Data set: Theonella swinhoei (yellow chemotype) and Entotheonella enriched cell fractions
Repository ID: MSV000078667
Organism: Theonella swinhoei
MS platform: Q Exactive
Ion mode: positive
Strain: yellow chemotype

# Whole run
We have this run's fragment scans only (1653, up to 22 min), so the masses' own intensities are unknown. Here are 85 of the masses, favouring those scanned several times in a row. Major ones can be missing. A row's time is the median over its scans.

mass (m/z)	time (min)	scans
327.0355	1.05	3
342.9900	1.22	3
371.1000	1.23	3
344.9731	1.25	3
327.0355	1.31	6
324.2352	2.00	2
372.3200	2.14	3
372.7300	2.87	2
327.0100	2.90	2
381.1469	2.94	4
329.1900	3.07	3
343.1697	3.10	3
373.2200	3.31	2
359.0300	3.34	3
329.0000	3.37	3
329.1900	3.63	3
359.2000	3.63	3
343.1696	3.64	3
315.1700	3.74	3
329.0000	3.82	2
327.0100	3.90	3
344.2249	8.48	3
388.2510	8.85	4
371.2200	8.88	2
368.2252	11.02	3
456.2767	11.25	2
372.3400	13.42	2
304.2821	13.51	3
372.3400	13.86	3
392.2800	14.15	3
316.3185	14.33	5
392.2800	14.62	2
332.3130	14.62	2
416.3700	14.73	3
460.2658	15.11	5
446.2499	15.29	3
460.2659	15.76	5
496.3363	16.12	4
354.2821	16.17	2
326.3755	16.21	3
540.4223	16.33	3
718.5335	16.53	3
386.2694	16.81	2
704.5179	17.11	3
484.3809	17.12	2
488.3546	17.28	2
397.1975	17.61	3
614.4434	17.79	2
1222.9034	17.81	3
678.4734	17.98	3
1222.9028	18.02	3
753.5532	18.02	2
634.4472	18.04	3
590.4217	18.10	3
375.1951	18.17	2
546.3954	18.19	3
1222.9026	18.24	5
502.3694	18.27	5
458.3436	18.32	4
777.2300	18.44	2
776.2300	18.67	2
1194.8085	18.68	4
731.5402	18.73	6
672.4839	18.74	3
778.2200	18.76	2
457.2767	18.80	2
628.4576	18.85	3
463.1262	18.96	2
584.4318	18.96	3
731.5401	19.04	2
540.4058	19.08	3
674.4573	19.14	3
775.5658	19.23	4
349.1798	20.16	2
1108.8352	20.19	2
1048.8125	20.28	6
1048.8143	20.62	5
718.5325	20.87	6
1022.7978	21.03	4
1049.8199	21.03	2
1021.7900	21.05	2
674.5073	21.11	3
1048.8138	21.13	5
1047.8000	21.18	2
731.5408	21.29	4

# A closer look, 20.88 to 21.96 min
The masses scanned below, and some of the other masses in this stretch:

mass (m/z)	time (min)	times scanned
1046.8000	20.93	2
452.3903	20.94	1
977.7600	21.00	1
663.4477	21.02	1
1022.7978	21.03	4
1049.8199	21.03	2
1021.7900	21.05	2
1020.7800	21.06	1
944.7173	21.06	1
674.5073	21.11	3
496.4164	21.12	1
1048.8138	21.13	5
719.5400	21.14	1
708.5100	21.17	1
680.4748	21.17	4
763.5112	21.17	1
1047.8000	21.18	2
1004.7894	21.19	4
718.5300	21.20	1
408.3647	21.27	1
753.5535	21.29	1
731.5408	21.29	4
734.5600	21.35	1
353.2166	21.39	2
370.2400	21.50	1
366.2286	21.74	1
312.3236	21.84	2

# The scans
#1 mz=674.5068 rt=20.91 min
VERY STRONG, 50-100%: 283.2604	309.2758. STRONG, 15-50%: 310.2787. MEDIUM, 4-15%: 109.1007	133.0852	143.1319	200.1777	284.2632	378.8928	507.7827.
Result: Ranked ion formulas (unconfirmed): C37H73NO7P+ 0.61. The first would be C37H72NO7P as [M+H]+. Assuming C37H73NO7P+: assigned ions: 309.2758 C20H37O2+, 283.2604 C18H35O2+, 109.1007 C8H13+.

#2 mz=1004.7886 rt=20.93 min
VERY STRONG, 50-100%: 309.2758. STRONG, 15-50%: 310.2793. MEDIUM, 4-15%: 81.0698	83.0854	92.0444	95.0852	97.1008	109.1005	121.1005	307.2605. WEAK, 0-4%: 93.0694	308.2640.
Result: C56H110NO13+; most likely C56H106O13 as [M+NH4]+. No structure assigned. Estimated probability 0.75.
Annotated peaks:
  309.2758 C20H37O2+
  307.2605 C20H35O2+
  121.1005 C9H13+
  109.1005 C8H13+
  97.1008 C7H13+
  95.0852 C7H11+
  83.0854 C6H11+
  81.0698 C6H9+
Candidates for C56H106O13 [M+NH4]+, with the chance of each:
  CCCCCCCCC=CCCCCCCCC(=O)OCCOCCOCCOCCOCCOCCOCCOCCOCCOCCOC(=O)CCCCCCCC=CCCCCCCCC (in silico): 14%
  not listed: 86%

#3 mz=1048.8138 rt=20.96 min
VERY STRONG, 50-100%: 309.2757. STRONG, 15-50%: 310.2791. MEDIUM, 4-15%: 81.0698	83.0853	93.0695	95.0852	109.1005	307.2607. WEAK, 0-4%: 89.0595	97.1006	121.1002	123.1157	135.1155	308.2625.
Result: C58H114NO14+; most likely C58H110O14 as [M+NH4]+. No structure assigned. Estimated probability 0.88.
Annotated peaks:
  309.2757 C20H37O2+
  307.2607 C20H35O2+
  109.1005 C8H13+
  95.0852 C7H11+
  93.0695 C7H9+
  83.0853 C6H11+
  81.0698 C6H9+
Candidates for C58H110O14 [M+NH4]+, with the chance of each:
  CCCCCCCCC=CCCCCCCCC(=O)OCCOCCOCCOCCOCCOCCOCCOCCOCCOCCOCCOC(=O)CCCCCCCC=CCCCCCCCC (in silico): 20%
  not listed: 80%

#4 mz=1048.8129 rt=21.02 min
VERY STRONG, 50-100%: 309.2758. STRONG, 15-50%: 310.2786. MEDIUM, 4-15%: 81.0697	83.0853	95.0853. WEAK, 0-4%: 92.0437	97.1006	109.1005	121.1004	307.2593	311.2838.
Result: C58H114NO14+; most likely C58H110O14 as [M+NH4]+. No structure assigned. Estimated probability 0.88.
Annotated peaks:
  309.2758 C20H37O2+
  95.0853 C7H11+
  83.0853 C6H11+
  81.0697 C6H9+
Candidates for C58H110O14 [M+NH4]+, with the chance of each:
  CCCCCCCCC=CCCCCCCCC(=O)OCCOCCOCCOCCOCCOCCOCCOCCOCCOCCOCCOC(=O)CCCCCCCC=CCCCCCCCC (in silico): 20%
  not listed: 80%

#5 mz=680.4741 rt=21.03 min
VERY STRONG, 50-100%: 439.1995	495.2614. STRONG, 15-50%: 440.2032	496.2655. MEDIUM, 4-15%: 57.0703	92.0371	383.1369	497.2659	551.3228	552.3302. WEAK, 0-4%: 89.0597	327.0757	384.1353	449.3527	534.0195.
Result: Tentatively Tris(2,4-di-tert-butylphenyl)phosphate, CC(C)(C)c1ccc(OP(=O)(Oc2ccc(C(C)(C)C)cc2C(C)(C)C)Oc2ccc(C(C)(C)C)cc2C(C)(C)C)c(C(C)(C)C)c1 or a related isomer (C42H63O4P, [M+NH4]+). Estimated probability 0.63.
Annotated peaks:
  551.3228 C34H48O4P+
  495.2614 C30H40O4P+
  439.1995 C26H32O4P+
  383.1369 C22H24O4P+
  57.0703 C4H9+
Candidates for C42H63O4P [M+NH4]+, with the chance of each:
  Tris(2,4-di-tert-butylphenyl)phosphate, CC(C)(C)c1ccc(OP(=O)(Oc2ccc(C(C)(C)C)cc2C(C)(C)C)Oc2ccc(C(C)(C)C)cc2C(C)(C)C)c(C(C)(C)C)c1: 21%
  tris(3,5-ditert-butylphenyl) phosphate, CC(C)(C)c1cc(OP(=O)(Oc2cc(C(C)(C)C)cc(C(C)(C)C)c2)Oc2cc(C(C)(C)C)cc(C(C)(C)C)c2)cc(C(C)(C)C)c1: 5%
  not listed: 74%

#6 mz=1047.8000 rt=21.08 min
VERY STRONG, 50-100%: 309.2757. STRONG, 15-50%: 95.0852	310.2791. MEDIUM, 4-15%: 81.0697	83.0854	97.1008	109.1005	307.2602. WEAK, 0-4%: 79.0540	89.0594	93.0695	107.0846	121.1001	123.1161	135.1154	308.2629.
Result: Small ions: 109.1005 C8H13+, 97.1008 C7H13+, 95.0852 C7H11+, 83.0854 C6H11+, 81.0697 C6H9+.

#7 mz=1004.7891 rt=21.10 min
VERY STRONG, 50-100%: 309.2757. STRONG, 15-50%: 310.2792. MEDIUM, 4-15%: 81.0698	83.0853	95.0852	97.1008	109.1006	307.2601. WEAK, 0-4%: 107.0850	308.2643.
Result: C56H110NO13+; most likely C56H106O13 as [M+NH4]+. No structure assigned. Estimated probability 0.76.
Annotated peaks:
  309.2757 C20H37O2+
  307.2601 C20H35O2+
  109.1006 C8H13+
  97.1008 C7H13+
  95.0852 C7H11+
  83.0853 C6H11+
  81.0698 C6H9+
Candidates for C56H106O13 [M+NH4]+, with the chance of each:
  CCCCCCCCC=CCCCCCCCC(=O)OCCOCCOCCOCCOCCOCCOCCOCCOCCOCCOC(=O)CCCCCCCC=CCCCCCCCC (in silico): 14%
  not listed: 86%

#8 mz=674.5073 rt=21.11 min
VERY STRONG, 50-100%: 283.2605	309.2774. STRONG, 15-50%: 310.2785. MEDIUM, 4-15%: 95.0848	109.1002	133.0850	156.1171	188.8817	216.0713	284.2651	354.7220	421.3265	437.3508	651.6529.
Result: Small ions: 133.0850 C6H13O3+, 109.1002 C8H13+, 95.0848 C7H11+.

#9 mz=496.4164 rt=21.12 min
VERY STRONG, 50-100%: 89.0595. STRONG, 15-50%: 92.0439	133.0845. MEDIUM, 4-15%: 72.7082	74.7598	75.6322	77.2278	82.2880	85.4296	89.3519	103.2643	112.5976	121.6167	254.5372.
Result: Ion formula probably C26H58NO7+. Estimated probability 0.77.
Candidates for C26H54O7 [M+NH4]+, with the chance of each:
  3,6,9,12,15,18-Hexaoxadotriacontan-1-ol, CCCCCCCCCCCCCCOCCOCCOCCOCCOCCOCCO: 28%
  CCCCCCCCOCCOCCOCCOCCOCCOCCOCCCCCC: 4%
  CCCCCCCOCCOCCOCCOCCOCCOCCOCCCCCCC: 4%
  not listed: 64%

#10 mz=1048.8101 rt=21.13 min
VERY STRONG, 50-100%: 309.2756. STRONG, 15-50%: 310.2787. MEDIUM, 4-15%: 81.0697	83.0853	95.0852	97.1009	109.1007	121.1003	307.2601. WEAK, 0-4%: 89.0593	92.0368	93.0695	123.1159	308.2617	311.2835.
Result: C58H114NO14+; most likely C58H110O14 as [M+NH4]+. No structure assigned. Estimated probability 0.88.
Annotated peaks:
  309.2756 C20H37O2+
  307.2601 C20H35O2+
  121.1003 C9H13+
  109.1007 C8H13+
  97.1009 C7H13+
  95.0852 C7H11+
  83.0853 C6H11+
  81.0697 C6H9+
Candidates for C58H110O14 [M+NH4]+, with the chance of each:
  CCCCCCCCC=CCCCCCCCC(=O)OCCOCCOCCOCCOCCOCCOCCOCCOCCOCCOCCOC(=O)CCCCCCCC=CCCCCCCCC (in silico): 20%
  not listed: 80%

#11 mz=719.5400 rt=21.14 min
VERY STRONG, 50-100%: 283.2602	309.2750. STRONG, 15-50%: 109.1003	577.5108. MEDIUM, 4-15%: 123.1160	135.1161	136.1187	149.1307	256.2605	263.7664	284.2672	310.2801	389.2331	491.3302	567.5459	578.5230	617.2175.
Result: Small ions: 149.1307 C11H17+, 135.1161 C10H15+, 123.1160 C9H15+, 109.1003 C8H13+.

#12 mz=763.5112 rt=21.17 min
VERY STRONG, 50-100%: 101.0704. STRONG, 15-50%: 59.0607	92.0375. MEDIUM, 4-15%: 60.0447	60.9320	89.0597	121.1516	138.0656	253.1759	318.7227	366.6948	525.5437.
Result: Small ions: 101.0704 C4H9N2O+, 89.0597 C4H9O2+, 60.0447 C2H6NO+, 59.0607 C2H7N2+.

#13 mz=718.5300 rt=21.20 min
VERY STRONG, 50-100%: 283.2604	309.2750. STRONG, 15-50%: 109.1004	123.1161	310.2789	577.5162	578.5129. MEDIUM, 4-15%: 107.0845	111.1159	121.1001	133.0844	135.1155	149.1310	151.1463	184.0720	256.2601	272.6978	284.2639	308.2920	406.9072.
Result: Ion formula probably C39H77NO8P+. Estimated probability 0.54.
Annotated peaks:
  578.5129 C36H68NO4+
  577.5162 C37H69O4+
  308.2920 C20H38NO+
  283.2604 C18H35O2+
  184.0720 C5H15NO4P+
  151.1463 C11H19+
  149.1310 C11H17+
  135.1155 C10H15+
  123.1161 C9H15+
  121.1001 C9H13+
  111.1159 C8H15+
  109.1004 C8H13+
  107.0845 C8H11+

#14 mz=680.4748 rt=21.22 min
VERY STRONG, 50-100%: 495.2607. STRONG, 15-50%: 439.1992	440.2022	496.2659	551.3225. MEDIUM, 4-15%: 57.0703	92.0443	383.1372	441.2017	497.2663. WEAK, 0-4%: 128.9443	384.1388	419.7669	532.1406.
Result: Tentatively Tris(2,4-di-tert-butylphenyl)phosphate, CC(C)(C)c1ccc(OP(=O)(Oc2ccc(C(C)(C)C)cc2C(C)(C)C)Oc2ccc(C(C)(C)C)cc2C(C)(C)C)c(C(C)(C)C)c1 or a related isomer (C42H63O4P, [M+NH4]+). Estimated probability 0.61.
Annotated peaks:
  551.3225 C34H48O4P+
  495.2607 C30H40O4P+
  439.1992 C26H32O4P+
  383.1372 C22H24O4P+
  57.0703 C4H9+
Candidates for C42H63O4P [M+NH4]+, with the chance of each:
  Tris(2,4-di-tert-butylphenyl)phosphate, CC(C)(C)c1ccc(OP(=O)(Oc2ccc(C(C)(C)C)cc2C(C)(C)C)Oc2ccc(C(C)(C)C)cc2C(C)(C)C)c(C(C)(C)C)c1: 47%
  tris(3,5-ditert-butylphenyl) phosphate, CC(C)(C)c1cc(OP(=O)(Oc2cc(C(C)(C)C)cc(C(C)(C)C)c2)Oc2cc(C(C)(C)C)cc(C(C)(C)C)c2)cc(C(C)(C)C)c1: 3%
  not listed: 50%

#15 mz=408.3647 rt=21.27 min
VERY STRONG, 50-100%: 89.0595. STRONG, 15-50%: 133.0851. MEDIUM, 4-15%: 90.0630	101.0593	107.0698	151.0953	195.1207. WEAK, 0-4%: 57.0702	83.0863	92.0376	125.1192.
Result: Tentatively 2-[2-[2-(2-tetradecoxyethoxy)ethoxy]ethoxy]ethanol, CCCCCCCCCCCCCCOCCOCCOCCOCCO or a related isomer (C22H46O5, [M+NH4]+). Estimated probability 0.51. Likely class: Organooxygen compounds.
Annotated peaks:
  195.1207 C8H19O5+
  151.0953 C6H15O4+
  107.0698 C4H11O3+
  101.0593 C5H9O2+
Candidates for C22H46O5 [M+NH4]+, with the chance of each:
  2-[2-[2-(2-tetradecoxyethoxy)ethoxy]ethoxy]ethanol, CCCCCCCCCCCCCCOCCOCCOCCOCCO: 38%
  not listed: 62%

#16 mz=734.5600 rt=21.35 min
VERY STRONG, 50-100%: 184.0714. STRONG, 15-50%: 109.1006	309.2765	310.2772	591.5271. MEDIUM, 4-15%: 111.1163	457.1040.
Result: Lipid: PC 32:0 (C40H80NO8P, [M+H]+).
Annotated peaks:
  309.2765 C20H37O2+
  184.0714 C5H15NO4P+
  111.1163 C8H15+
  109.1006 C8H13+

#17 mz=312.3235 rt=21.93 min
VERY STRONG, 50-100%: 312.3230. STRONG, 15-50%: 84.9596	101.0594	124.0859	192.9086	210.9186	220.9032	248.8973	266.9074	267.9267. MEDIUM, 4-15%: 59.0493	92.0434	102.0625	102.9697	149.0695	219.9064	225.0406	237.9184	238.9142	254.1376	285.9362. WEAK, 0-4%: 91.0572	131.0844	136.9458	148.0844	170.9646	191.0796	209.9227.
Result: Small ions: 101.0594 C5H9O2+, 59.0493 C3H7O+.

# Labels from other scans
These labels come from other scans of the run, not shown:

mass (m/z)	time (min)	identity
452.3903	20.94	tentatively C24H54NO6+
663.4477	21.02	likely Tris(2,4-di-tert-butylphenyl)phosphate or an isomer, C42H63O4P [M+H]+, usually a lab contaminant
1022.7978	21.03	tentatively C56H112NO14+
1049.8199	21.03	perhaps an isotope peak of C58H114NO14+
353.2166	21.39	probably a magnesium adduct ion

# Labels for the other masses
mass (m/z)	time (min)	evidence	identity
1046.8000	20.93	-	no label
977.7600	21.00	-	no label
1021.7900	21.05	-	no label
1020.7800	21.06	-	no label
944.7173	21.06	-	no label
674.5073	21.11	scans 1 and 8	no label
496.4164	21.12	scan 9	tentatively C26H58NO7+
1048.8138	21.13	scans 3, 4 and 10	probably C58H110O14 [M+NH4]+
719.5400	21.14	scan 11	no label
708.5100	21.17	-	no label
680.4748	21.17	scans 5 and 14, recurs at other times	tentatively Tris(2,4-di-tert-butylphenyl)phosphate or an isomer, C42H63O4P [M+NH4]+, usually a lab contaminant (perhaps background, or a peak's tail)
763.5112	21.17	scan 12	no label
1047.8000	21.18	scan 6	no label
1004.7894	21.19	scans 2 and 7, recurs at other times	probably C56H106O13 [M+NH4]+ (perhaps background, or a peak's tail)
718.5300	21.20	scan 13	tentatively C39H77NO8P+
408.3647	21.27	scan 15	tentatively 2-[2-[2-(2-tetradecoxyethoxy)ethoxy]ethoxy]ethanol or an isomer, C22H46O5 [M+NH4]+, usually a lab contaminant
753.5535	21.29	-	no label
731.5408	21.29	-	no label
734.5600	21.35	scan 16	PC 32:0, C40H80NO8P [M+H]+
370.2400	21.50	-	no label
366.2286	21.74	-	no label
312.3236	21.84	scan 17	no label